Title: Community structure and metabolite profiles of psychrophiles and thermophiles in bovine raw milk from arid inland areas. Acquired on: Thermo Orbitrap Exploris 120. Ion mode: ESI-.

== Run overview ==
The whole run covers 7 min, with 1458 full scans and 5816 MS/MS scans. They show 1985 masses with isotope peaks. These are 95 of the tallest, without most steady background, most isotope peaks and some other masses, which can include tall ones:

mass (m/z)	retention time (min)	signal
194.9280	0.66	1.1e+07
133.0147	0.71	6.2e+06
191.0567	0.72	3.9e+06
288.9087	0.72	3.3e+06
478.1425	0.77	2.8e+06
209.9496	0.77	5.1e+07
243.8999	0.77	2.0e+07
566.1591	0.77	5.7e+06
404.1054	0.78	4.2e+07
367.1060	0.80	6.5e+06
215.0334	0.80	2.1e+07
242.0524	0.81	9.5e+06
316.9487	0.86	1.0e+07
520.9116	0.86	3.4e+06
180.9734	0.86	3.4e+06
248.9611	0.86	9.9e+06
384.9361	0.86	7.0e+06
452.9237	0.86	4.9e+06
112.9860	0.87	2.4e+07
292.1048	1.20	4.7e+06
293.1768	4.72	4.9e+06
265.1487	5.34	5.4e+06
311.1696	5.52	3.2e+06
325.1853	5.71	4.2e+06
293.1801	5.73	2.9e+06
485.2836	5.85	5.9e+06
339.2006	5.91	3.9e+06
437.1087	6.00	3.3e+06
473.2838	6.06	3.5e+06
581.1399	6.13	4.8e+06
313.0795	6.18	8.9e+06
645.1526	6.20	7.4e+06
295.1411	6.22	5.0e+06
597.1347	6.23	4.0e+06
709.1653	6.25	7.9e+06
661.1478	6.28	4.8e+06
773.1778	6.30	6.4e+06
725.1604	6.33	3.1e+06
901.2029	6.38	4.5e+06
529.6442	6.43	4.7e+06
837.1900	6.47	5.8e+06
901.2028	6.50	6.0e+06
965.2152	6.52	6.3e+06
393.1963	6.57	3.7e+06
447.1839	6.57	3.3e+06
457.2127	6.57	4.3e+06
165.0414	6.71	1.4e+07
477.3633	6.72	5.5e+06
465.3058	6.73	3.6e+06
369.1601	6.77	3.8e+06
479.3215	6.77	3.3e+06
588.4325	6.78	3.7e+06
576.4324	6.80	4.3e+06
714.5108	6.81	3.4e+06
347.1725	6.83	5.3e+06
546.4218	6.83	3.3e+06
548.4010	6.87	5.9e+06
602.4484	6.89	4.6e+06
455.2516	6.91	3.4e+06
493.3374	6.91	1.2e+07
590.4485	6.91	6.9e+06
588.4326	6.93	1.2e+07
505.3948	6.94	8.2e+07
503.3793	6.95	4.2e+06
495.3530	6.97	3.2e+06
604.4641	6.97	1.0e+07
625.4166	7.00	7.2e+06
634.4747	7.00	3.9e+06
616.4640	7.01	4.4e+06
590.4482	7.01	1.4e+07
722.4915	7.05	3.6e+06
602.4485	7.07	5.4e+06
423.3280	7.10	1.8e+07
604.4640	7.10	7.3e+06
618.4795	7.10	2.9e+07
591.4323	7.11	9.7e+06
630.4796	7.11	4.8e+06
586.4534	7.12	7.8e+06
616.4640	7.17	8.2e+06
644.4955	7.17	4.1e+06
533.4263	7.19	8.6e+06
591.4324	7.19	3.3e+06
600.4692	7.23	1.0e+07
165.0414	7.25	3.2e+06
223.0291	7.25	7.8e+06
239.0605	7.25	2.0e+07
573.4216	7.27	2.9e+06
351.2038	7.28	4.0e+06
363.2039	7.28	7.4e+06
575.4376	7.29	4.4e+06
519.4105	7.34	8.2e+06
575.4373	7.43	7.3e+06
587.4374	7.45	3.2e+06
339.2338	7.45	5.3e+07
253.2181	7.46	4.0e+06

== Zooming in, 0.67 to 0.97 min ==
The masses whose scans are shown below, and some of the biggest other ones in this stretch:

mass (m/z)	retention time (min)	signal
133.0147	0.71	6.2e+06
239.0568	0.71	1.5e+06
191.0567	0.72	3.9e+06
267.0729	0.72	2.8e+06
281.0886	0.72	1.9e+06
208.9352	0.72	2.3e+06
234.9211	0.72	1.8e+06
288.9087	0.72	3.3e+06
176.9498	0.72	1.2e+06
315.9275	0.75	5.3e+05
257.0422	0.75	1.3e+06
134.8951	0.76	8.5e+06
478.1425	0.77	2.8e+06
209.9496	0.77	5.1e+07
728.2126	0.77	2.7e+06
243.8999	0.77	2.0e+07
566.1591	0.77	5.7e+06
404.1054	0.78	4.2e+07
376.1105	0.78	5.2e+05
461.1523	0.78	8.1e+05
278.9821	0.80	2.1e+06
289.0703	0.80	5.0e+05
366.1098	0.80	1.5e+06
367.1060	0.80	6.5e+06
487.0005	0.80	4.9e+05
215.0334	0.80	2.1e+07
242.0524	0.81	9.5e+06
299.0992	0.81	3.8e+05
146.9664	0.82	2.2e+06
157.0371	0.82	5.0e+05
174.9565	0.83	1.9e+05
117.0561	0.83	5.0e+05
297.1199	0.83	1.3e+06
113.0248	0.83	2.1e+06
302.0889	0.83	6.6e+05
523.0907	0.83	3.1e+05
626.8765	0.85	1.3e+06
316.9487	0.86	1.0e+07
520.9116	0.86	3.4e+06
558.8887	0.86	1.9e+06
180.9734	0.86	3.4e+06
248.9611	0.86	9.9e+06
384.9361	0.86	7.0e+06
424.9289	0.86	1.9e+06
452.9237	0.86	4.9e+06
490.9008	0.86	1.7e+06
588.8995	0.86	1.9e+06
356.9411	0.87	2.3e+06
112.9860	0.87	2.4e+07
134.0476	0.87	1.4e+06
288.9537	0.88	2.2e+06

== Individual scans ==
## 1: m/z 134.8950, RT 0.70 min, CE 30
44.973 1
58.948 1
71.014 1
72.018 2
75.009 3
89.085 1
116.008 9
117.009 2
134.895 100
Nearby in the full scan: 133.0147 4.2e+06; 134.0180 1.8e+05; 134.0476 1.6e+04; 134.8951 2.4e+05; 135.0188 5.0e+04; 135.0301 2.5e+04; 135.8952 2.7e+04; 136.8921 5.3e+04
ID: No confident formula. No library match.

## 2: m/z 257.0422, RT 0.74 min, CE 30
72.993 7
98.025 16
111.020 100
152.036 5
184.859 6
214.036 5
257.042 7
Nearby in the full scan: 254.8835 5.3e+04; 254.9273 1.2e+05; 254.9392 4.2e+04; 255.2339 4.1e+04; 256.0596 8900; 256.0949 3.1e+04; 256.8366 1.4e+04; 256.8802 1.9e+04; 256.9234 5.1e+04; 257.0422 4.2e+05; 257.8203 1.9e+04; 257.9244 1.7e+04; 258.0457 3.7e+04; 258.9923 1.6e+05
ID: Ion C9H9N2O7-, likely [M-H]- of C9H10N2O7; structure open. Class: Diazines.
Possible structures for C9H10N2O7 [M-H]- (probability):
- O=C(O)C1OC(n2ccc(=O)[nH]c2=O)C(O)C1O 50%
- not listed 50%
Peak assignments:
- 257.042: C9H9N2O7- (precursor)
- 214.036: C8H8NO6- (HNCO lost)
- 152.036: C7H6NO3-
- 111.020: C4H3N2O2-
- 98.025: C4H4NO2-
- 72.993: C2HO3-

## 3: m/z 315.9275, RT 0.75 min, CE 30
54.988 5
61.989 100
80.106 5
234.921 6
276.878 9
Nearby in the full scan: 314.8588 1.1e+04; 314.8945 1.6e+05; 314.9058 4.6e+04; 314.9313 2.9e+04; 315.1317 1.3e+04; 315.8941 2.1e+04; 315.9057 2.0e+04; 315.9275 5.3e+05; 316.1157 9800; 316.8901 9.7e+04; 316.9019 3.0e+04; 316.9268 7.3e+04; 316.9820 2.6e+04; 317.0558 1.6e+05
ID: Candidate ion formulas, none certain: C10H4BrFNO5-, score 0.19. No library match.

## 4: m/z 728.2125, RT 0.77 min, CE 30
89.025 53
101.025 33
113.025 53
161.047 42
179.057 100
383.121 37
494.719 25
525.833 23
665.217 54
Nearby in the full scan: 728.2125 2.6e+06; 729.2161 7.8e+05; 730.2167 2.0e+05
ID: Candidate ion formulas, none certain: C35H39NO14P-, score 0.12. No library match.

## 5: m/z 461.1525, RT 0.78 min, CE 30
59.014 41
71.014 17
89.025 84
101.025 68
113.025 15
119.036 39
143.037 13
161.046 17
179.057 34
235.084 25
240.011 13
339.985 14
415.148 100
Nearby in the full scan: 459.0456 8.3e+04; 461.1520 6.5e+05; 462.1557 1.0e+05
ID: Ion formula C16H29O15-; adduct and structure open. Class: Glycerolipids.
Peak assignments:
- 415.148: C15H27O13- (CH2O2 lost)
- 235.084: C9H15O7-
- 179.057: C6H11O6-
- 161.046: C6H9O5-
- 119.036: C4H7O4-
- 113.025: C5H5O3-
- 101.025: C4H5O3-
- 89.025: C3H5O3-
- 71.014: C3H3O2-
- 59.014: C2H3O2-

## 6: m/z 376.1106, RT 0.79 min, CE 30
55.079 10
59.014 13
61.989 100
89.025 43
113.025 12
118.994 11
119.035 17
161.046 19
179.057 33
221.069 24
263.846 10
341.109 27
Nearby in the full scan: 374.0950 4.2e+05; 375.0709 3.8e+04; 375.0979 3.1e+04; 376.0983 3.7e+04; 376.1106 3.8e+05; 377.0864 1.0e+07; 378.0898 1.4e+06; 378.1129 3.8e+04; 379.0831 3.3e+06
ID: Best ion formula, uncertain: C11H22NO13-.
Peak assignments:
- 179.057: C6H11O6-
- 161.046: C6H9O5-
- 119.035: C4H7O4-
- 113.025: C5H5O3-
- 89.025: C3H5O3-
- 59.014: C2H3O2-

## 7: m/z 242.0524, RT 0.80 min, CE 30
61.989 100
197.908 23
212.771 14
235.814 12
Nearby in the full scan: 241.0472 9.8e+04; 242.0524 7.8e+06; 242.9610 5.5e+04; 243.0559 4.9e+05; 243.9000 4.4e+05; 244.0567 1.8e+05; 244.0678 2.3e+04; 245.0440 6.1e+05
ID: Best ion formula, uncertain: C6H12NO9-.

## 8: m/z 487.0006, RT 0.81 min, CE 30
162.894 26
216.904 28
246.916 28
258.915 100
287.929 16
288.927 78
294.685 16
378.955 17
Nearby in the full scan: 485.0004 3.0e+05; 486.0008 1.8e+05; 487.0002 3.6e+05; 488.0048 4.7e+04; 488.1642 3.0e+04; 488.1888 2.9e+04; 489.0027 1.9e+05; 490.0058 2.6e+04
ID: Reads as inorganic or metal-containing ion.

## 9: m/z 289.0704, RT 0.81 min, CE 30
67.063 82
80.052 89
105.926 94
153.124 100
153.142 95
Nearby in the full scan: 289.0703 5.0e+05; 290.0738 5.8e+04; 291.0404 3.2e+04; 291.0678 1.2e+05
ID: Best ion formula, uncertain: C9H18ClO8-. Another ion of the same compound would help confirm this. Some main peaks are unassigned, so the spectrum may be mixed.

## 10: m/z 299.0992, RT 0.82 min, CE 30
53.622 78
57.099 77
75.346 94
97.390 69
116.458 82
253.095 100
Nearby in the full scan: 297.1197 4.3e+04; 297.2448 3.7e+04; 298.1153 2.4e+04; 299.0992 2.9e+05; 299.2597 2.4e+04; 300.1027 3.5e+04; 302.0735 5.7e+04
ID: Ion formula C10H19O10-; adduct and structure open. A better scan would help confirm this. Some main peaks are unassigned, so the spectrum may be mixed.

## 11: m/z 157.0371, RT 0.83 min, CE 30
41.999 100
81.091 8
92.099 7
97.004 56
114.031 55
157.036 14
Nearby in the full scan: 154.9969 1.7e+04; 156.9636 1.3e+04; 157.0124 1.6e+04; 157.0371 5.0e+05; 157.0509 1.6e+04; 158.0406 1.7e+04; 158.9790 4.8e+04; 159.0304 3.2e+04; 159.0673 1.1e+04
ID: Ion formula C4H5N4O3-; adduct and structure open. Class: Azoles.
Peak assignments:
- 157.036: C4H5N4O3- (precursor)
- 114.031: C3H4N3O2- (HNCO lost)
- 97.004: C3HN2O2- (CH4N2O lost)
- 41.999: CNO-

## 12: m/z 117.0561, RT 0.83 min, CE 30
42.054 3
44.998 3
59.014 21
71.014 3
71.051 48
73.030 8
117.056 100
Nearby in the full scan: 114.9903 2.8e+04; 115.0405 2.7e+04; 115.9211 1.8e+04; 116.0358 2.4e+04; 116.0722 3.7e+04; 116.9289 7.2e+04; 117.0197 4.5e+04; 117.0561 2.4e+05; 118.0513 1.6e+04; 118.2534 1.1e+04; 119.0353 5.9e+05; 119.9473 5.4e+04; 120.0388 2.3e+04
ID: Ion formula C5H9O3-; adduct and structure open. Class: Fatty Acyls.
Peak assignments:
- 117.056: C5H9O3- (precursor)
- 73.030: C3H5O2- (C2H4O lost)
- 71.051: C4H7O- (CH2O2 lost)
- 71.014: C3H3O2- (C2H6O lost)
- 59.014: C2H3O2- (C3H6O lost)
- 44.998: CHO2- (C4H8O lost)

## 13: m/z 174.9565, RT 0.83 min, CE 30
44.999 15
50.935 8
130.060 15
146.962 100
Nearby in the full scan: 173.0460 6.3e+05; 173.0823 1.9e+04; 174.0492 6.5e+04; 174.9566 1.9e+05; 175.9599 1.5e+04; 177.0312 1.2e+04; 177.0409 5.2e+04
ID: Reads as inorganic or metal-containing ion.

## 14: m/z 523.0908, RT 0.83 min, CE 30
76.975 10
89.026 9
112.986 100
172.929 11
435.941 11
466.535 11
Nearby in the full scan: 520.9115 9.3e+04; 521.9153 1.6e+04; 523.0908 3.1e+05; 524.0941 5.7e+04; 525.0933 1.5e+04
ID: Reads as inorganic or metal-containing ion.

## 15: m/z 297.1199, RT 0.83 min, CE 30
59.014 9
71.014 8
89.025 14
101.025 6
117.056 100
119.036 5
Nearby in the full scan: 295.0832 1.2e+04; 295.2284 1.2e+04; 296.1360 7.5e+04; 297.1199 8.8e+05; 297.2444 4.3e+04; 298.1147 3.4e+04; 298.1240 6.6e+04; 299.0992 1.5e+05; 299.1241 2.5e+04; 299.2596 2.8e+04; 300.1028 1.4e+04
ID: Best ion formula, uncertain: C11H21O9-.
Peak assignments:
- 119.036: C4H7O4-
- 117.056: C5H9O3-
- 101.025: C4H5O3-
- 89.025: C3H5O3-
- 71.014: C3H3O2-
- 59.014: C2H3O2-

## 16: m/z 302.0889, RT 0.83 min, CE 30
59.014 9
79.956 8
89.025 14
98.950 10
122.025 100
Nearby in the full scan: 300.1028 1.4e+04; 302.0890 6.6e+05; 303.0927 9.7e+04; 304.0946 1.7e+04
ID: Ion C12H16NO8-, likely [M-H]- of C12H17NO8; structure open.
Possible structures for C12H17NO8 [M-H]- (probability):
- Gynocardin, N#CC1C(OC2OC(CO)C(O)C(O)C2O)=CC(O)C1O 42%
- OCC1OC(OCc2ccc(C=NO)o2)C(O)C(O)C1O 5%
- not listed 53%
Peak assignments:
- 122.025: C6H4NO2-
- 89.025: C3H5O3-
- 59.014: C2H3O2-

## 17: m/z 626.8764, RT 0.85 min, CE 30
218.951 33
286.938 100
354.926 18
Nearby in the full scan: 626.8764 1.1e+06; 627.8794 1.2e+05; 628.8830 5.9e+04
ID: Reads as inorganic or metal-containing ion.

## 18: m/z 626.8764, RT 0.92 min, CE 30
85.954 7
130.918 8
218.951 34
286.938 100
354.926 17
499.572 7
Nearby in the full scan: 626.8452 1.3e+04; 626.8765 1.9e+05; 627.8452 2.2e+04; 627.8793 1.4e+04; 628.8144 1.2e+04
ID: Reads as inorganic or metal-containing ion.

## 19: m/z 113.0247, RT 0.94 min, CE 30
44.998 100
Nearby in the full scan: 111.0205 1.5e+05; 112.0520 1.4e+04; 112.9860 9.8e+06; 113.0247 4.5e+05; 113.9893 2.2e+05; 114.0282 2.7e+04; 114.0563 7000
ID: Ion C5H5O3-, likely [M-H]- of C5H6O3; structure open. A better scan would help confirm this. The spectrum may be mixed.
Possible structures for C5H6O3 [M-H]- (probability):
- 2-oxopent-4-enoate, C=CCC(=O)C(=O)O 10%
- 3-methyl-2-oxobut-3-enoic acid, C=C(C)C(=O)C(=O)O 5%
- not listed 85%
Peak assignments:
- 44.998: CHO2- (C4H4O lost)

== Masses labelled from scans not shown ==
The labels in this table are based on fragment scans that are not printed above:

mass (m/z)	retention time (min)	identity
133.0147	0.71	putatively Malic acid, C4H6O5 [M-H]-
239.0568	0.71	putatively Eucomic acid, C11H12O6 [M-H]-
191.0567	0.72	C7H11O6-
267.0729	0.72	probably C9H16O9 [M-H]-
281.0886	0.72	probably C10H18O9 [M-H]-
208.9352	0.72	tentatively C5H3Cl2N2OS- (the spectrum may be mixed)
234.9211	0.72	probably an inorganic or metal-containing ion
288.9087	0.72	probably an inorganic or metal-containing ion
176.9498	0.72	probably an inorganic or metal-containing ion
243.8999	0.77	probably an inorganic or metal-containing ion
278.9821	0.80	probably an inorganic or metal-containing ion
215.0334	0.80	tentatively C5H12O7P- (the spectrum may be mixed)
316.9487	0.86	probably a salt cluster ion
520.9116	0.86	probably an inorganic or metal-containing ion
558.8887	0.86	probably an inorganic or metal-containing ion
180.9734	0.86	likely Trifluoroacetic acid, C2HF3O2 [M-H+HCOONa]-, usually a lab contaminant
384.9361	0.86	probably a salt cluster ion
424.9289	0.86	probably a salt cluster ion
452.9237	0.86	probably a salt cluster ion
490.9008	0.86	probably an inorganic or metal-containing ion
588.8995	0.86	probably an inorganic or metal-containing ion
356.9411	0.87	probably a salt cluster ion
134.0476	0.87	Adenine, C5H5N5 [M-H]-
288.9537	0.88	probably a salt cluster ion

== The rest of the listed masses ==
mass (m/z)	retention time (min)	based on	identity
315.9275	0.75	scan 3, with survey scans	probably an isotope peak of 313.9319
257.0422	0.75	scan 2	probably C9H10N2O7 [M-H]-
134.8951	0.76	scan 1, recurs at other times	unknown (perhaps background, or a peak's tail)
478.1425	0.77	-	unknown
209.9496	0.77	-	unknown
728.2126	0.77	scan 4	unknown
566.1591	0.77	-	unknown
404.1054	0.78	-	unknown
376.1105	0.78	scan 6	tentatively C11H22NO13-
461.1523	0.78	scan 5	C16H29O15-
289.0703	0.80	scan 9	tentatively C9H18ClO8- (the spectrum may be mixed)
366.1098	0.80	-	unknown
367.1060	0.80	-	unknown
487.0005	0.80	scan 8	probably an inorganic or metal-containing ion
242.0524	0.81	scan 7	tentatively C6H12NO9-
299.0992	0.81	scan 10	probably C10H19O10- (the spectrum may be mixed)
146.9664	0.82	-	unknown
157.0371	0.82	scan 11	C4H5N4O3-
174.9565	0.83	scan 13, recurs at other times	probably an inorganic or metal-containing ion (perhaps background, or a peak's tail)
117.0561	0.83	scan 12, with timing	C5H9O3-, probably an in-source fragment of the molecule that gives 297.1199 (tentatively C11H21O9-)
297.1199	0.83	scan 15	tentatively C11H21O9-
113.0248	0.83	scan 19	probably C5H6O3 [M-H]- (the spectrum may be mixed)
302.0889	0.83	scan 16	probably C12H17NO8 [M-H]-
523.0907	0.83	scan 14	probably an inorganic or metal-containing ion
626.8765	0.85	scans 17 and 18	probably an inorganic or metal-containing ion
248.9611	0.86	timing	probably [2M+Na-2H]- of the molecule that gives 180.9734 (likely Trifluoroacetic acid), usually a lab contaminant
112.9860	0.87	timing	probably [M-H]- of the molecule that gives 180.9734 (likely Trifluoroacetic acid), usually a lab contaminant

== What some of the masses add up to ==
- At 0.86 min, 3 masses probably come from one molecule, likely Trifluoroacetic acid (C2HF3O2), usually a lab contaminant: 180.9734 [M-H+HCOONa]-, 112.9860 [M-H]- and 248.9611 [2M+Na-2H]-.